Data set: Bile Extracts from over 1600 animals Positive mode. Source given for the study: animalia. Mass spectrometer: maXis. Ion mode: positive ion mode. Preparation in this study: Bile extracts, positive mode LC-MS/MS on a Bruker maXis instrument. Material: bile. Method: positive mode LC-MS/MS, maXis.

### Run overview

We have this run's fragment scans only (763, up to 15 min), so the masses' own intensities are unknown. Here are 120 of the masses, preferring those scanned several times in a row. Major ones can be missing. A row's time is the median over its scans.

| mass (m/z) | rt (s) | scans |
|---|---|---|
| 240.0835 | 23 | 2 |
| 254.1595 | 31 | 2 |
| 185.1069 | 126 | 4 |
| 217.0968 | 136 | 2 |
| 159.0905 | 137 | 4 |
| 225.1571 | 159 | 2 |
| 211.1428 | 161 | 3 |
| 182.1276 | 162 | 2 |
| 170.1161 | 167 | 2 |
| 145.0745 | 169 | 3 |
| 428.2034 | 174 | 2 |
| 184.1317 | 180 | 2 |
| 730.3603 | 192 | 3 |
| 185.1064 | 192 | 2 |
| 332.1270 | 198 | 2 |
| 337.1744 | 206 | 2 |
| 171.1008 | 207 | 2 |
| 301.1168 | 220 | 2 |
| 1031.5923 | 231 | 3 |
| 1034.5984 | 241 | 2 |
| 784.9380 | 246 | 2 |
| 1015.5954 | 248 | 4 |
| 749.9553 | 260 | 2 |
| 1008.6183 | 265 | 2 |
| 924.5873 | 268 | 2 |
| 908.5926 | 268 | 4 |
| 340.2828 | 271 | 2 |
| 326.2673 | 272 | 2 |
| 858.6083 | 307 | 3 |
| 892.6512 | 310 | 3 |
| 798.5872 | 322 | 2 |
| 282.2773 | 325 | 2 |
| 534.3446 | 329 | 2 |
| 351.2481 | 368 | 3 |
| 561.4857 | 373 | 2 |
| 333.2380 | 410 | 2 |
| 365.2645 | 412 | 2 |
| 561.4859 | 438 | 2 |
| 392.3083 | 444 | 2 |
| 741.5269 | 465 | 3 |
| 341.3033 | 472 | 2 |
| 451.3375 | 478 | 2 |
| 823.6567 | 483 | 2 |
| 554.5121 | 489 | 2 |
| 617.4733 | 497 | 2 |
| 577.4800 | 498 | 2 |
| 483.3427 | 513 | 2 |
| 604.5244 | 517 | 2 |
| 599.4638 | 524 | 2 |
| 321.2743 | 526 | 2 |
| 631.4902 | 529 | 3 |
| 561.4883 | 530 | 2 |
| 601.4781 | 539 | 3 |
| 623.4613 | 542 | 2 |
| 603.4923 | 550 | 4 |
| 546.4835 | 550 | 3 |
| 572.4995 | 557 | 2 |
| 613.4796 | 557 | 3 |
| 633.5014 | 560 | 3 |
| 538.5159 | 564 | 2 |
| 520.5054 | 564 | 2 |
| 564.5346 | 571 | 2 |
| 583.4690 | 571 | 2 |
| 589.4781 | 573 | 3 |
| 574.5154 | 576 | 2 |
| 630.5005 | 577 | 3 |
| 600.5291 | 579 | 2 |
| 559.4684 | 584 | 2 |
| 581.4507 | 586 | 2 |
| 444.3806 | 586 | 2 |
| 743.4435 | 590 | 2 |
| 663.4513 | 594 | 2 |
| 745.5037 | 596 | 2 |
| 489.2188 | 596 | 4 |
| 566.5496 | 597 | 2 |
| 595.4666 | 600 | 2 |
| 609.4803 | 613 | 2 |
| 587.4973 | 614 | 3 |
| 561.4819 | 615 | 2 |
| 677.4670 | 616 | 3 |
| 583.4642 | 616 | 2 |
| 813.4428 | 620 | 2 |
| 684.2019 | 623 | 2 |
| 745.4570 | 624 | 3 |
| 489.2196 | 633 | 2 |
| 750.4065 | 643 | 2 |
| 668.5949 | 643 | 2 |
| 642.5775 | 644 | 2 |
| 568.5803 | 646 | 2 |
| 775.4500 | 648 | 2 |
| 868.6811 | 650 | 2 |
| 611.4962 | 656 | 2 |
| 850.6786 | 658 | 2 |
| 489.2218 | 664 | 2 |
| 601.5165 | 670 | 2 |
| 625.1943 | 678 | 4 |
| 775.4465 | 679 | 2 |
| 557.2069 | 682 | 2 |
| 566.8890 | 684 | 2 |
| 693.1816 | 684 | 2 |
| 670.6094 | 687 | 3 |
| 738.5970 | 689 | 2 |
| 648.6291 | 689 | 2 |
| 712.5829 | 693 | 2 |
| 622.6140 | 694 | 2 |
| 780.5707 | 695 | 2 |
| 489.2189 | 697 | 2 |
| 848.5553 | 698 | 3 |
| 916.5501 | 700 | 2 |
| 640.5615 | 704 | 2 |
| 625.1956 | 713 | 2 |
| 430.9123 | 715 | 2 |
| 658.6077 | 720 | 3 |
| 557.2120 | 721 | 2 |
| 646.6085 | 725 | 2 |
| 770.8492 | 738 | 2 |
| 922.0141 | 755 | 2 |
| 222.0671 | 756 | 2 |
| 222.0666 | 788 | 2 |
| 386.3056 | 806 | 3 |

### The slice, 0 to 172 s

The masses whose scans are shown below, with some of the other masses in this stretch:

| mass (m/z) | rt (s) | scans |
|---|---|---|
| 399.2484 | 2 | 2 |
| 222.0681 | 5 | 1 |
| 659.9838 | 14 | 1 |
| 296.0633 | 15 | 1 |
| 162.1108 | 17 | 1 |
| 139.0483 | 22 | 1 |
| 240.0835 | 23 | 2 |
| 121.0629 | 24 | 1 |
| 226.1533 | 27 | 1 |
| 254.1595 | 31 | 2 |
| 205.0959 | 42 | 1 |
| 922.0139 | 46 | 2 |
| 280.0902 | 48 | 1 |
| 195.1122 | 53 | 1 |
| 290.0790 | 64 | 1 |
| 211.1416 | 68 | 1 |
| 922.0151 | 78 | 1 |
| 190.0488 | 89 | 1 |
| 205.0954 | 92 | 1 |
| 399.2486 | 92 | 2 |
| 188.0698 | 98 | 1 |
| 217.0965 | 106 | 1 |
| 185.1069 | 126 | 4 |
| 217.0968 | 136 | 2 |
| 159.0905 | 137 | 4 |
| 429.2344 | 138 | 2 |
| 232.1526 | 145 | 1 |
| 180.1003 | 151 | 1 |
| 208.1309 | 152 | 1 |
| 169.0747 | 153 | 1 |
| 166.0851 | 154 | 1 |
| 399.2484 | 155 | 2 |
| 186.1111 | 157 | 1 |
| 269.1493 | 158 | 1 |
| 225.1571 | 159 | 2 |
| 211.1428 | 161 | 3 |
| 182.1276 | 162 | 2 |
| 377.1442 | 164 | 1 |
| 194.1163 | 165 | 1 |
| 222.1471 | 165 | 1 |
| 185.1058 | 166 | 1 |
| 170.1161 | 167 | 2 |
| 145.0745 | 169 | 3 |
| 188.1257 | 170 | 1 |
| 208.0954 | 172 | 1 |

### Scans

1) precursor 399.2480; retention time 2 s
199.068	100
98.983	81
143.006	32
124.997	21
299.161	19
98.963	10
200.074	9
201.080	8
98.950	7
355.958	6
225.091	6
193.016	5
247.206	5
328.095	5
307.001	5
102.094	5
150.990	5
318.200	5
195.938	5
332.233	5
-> Ion formula probably C18H40O7P+.

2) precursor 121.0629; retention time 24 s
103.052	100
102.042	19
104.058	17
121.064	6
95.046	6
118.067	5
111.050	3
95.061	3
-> Ion formula C8H9O+; adduct and structure open. A better scan would help confirm this.
Fragment ions: 103.052: C8H7+ (H2O lost); 121.064: precursor

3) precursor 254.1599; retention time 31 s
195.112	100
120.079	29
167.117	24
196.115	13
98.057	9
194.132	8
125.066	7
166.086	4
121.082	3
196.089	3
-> [M+H]+ of C11H19N5O2; a weak lead is Verpacamide A, NC(N)=NCCCC1NC(=O)C2CCCN2C1=O or something close to it. Class: Carboxylic acids and derivatives.
Fragment ions: 120.079: C8H10N+; 166.086: C9H12NO2+ (C2H8N4 lost); 167.117: C9H15N2O+ (C2H5N3O lost); 195.112: C10H15N2O2+ (CH5N3 lost)

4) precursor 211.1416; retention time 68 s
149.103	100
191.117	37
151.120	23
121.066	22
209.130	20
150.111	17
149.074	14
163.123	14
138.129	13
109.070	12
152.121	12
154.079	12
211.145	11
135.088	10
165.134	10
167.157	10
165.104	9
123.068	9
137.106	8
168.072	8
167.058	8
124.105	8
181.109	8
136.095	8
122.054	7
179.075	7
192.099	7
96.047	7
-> Ion formula probably C11H19N2O2+. A better scan would help confirm this. Some main peaks are unassigned, so the spectrum may be mixed.

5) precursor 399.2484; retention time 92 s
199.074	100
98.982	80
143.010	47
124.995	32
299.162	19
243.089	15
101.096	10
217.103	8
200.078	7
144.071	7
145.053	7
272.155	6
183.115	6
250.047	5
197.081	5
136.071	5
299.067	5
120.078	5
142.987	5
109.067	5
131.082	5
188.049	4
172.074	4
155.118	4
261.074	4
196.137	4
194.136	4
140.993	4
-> Ion formula probably C18H40O7P+.

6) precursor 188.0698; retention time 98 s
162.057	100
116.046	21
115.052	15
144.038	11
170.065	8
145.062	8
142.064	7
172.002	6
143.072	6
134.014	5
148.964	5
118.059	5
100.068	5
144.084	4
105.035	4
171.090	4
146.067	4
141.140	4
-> Ion formula probably C11H10NO2+. Another ion of the same compound would help confirm this. Some main peaks are unassigned, so the spectrum may be mixed.

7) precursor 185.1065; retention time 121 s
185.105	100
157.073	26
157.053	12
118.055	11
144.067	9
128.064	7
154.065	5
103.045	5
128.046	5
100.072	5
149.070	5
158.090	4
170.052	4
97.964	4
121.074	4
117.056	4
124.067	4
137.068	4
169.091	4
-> Ion formula probably C12H13N2+. A better scan would help confirm this.

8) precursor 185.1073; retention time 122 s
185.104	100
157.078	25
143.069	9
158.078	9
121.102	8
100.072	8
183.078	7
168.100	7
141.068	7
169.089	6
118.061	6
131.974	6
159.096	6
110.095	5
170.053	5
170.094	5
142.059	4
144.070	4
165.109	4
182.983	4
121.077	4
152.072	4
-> Ion formula probably C12H13N2+. A better scan would help confirm this.

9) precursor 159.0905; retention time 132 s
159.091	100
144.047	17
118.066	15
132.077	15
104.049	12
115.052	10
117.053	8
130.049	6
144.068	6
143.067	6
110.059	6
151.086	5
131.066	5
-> Ion formula C10H11N2+; adduct and structure open.

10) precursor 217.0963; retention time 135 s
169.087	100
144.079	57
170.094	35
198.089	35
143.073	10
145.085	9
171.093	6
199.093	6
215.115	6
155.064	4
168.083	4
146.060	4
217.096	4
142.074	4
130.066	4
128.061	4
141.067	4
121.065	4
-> Likely formula C12H12N2O2 ([M+H]+, ion C12H13N2O2+).

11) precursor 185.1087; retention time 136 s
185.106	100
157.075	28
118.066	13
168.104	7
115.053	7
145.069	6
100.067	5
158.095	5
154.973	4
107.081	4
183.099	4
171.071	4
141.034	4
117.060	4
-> Likely formula C12H12N2 ([M+H]+, ion C12H13N2+). A better scan would help confirm this.
Candidates, with the chance of each: 2-phenyl-1,5,6,7-tetrahydropyrrolo[1,2-a]imidazol-4-ium, c1ccc(-c2c[n+]3c([nH]2)CCC3)cc1 as [M+H]+ 0.11; 5-phenyl-2-prop-2-enyl-1H-imidazole, C=CCc1ncc(-c2ccccc2)[nH]1 as [M+H]+ 0.03; none of these 0.86
Fragment ions: 115.053: C9H7+ (C3H6N2 lost); 118.066: C8H8N+ (C4H5N lost); 157.075: C10H9N2+ (C2H4 lost); 158.095: C11H12N+ (HCN lost)

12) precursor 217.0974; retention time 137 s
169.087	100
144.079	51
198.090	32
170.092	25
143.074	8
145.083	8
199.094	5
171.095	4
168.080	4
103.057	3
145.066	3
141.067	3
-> Likely formula C12H12N2O2 ([M+H]+, ion C12H13N2O2+).

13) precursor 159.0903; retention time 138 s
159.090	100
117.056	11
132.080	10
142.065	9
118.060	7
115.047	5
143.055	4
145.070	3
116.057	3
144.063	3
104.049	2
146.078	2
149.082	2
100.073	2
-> Ion formula probably C10H11N2+.
Fragment ions: 104.049: C7H6N+ (C3H5N lost); 132.080: C9H10N+ (HCN lost); 142.065: C10H8N+ (NH3 lost); 159.090: precursor

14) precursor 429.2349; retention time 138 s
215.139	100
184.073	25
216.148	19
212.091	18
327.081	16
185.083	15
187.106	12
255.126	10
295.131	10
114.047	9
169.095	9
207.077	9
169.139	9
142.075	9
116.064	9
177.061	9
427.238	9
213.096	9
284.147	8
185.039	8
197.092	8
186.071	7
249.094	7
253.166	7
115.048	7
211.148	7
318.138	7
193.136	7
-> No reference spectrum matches. Formula candidates: C24H33N2O5+, score 0.11. Low-mass fragments fit 115.048 C4H7N2O2+.

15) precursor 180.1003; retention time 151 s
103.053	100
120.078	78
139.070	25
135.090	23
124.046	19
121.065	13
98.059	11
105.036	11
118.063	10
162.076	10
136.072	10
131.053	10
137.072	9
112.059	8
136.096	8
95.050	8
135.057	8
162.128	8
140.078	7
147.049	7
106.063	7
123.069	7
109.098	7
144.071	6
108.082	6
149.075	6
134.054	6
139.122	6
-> Likely formula C10H13NO2 ([M+H]+, ion C10H14NO2+). Some main peaks are unassigned, so the spectrum may be mixed.

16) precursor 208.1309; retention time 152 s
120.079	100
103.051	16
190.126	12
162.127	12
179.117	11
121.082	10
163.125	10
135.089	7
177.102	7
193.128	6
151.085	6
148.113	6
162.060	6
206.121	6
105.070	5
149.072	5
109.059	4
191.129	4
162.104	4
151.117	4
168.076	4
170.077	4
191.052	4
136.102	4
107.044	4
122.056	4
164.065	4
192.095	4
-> Ion formula probably C12H18NO2+.
Fragment ions: 105.070: C8H9+; 120.079: C8H10N+ (C4H8O2 lost); 162.127: C11H16N+ (CH2O2 lost)

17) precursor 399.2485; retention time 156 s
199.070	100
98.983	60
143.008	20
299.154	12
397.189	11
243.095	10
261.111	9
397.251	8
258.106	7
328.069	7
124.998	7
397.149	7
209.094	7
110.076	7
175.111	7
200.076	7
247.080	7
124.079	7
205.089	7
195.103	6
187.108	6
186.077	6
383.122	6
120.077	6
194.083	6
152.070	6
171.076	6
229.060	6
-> [M+H]+ of C18H39O7P; best candidate, uncertain: Tri(butoxyethyl)phosphate, CCCCOCCOP(=O)(OCCOCCCC)OCCOCCCC. Class: Organic phosphoric acids and derivatives.
Candidates for C18H39O7P [M+H]+, with the chance of each: Tri(butoxyethyl)phosphate, CCCCOCCOP(=O)(OCCOCCCC)OCCOCCCC 0.62; tris[1-(2-methylpropoxy)ethyl] phosphate, CC(C)COC(C)OP(=O)(OC(C)OCC(C)C)OC(C)OCC(C)C 0.17; none of these 0.21
Fragment ions: 98.983: H4O4P+; 124.998: C2H6O4P+; 143.008: C2H8O5P+; 171.076: C5H16O4P+; 175.111: C12H15O+; 199.070: C6H16O5P+; 243.095: C8H20O6P+; 261.111: C8H22O7P+

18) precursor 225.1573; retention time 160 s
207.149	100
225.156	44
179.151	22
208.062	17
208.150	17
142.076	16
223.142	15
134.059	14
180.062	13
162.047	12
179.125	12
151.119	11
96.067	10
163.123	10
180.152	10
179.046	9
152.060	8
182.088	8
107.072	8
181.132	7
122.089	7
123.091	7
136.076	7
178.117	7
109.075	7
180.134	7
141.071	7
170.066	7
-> Ion formula probably C12H21N2O2+. A better scan would help confirm this.
Fragment ions: 109.075: C6H9N2+; 123.091: C7H11N2+; 136.076: C8H10NO+ (C4H11NO lost); 163.123: C10H15N2+ (C2H6O2 lost); 179.151: C11H19N2+ (CH2O2 lost); 181.132: C10H17N2O+ (C2H4O lost); 207.149: C12H19N2O+ (H2O lost); 225.156: precursor

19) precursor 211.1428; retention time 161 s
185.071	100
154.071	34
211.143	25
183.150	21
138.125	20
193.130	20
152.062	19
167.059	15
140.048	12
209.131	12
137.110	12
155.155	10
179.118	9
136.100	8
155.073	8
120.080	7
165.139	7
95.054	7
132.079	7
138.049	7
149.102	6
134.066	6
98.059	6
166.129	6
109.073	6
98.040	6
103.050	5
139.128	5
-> Ion formula probably C11H19N2O2+. Some main peaks are unassigned, so the spectrum may be mixed.

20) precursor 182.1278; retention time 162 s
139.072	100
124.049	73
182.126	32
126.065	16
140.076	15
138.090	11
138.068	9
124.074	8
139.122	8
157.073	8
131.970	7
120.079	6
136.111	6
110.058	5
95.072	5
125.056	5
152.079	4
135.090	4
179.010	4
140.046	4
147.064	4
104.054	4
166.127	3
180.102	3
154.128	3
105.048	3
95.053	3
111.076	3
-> Likely formula C9H15N3O ([M+H]+, ion C9H16N3O+). A better scan would help confirm this.
Fragment ions: 110.058: C6H8NO+ (C3H8N2 lost); 120.079: C8H10N+ (CH6N2O lost); 124.049: C5H6N3O+ (C4H10 lost); 124.074: C7H10NO+ (C2H6N2 lost); 126.065: C5H8N3O+ (C4H8 lost); 138.090: C8H12NO+ (CH4N2 lost); 139.122: C8H15N2+ (HNCO lost); 182.126: precursor

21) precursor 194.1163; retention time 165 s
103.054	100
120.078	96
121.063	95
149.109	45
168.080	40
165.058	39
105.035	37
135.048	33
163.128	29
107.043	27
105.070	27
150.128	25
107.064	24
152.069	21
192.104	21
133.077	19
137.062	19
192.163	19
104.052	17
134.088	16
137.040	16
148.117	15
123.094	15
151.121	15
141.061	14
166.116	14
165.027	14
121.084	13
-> Ion formula C11H16NO2+; adduct and structure open. Some main peaks are unassigned, so the spectrum may be mixed.

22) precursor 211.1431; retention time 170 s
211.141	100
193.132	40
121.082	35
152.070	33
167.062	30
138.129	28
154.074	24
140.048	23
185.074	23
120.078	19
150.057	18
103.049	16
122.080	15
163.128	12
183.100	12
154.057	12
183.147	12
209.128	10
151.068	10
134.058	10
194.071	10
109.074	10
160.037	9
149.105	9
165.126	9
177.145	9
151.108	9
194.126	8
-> Ion formula probably C11H19N2O2+.

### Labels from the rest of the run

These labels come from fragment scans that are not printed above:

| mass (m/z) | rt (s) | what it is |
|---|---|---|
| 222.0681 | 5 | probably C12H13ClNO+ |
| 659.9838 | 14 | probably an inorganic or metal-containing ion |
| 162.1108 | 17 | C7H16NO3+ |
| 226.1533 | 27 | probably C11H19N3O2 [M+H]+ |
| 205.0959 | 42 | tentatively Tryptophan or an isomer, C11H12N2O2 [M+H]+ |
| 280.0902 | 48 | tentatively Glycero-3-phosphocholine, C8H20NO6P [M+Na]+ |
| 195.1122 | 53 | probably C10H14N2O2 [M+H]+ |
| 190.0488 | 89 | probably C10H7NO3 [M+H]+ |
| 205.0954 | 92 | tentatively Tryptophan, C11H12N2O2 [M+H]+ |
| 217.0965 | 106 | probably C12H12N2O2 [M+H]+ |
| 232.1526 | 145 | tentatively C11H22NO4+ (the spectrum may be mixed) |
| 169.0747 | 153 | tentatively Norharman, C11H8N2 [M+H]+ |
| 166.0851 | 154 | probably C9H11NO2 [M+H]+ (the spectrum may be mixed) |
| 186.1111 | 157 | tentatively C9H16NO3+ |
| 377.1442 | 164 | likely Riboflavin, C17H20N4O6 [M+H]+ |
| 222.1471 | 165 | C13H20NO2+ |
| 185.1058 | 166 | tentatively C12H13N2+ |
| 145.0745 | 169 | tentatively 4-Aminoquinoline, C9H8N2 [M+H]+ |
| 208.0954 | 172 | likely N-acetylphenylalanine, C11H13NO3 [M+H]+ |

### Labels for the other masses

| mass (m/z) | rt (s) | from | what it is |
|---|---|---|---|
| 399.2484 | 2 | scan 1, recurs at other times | tentatively C18H40O7P+ (perhaps background, or a peak's tail) |
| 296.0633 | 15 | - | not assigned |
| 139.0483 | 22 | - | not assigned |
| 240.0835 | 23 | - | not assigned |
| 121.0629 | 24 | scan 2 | probably C8H9O+ |
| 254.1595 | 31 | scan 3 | tentatively Verpacamide A or an isomer, C11H19N5O2 [M+H]+ |
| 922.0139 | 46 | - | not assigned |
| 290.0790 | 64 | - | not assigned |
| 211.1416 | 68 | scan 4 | tentatively C11H19N2O2+ (the spectrum may be mixed) |
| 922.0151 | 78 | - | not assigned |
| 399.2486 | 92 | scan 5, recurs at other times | tentatively C18H40O7P+ (perhaps background, or a peak's tail) |
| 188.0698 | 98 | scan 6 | tentatively C11H10NO2+ (the spectrum may be mixed) |
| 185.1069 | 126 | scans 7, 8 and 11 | probably C12H12N2 [M+H]+ |
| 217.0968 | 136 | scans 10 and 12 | probably C12H12N2O2 [M+H]+ |
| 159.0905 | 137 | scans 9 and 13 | probably C10H11N2+ |
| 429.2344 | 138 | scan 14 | not assigned |
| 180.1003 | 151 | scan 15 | probably C10H13NO2 [M+H]+ (the spectrum may be mixed) |
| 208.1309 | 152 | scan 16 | tentatively C12H18NO2+ |
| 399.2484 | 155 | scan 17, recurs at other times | tentatively Tri(butoxyethyl)phosphate, C18H39O7P [M+H]+, usually a lab contaminant (perhaps background, or a peak's tail) |
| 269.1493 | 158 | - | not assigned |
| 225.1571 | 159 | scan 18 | tentatively C12H21N2O2+ |
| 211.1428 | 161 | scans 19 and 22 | tentatively C11H19N2O2+ (the spectrum may be mixed) |
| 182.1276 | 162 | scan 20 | probably C9H15N3O [M+H]+ |
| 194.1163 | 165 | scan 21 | probably C11H16NO2+ (the spectrum may be mixed) |
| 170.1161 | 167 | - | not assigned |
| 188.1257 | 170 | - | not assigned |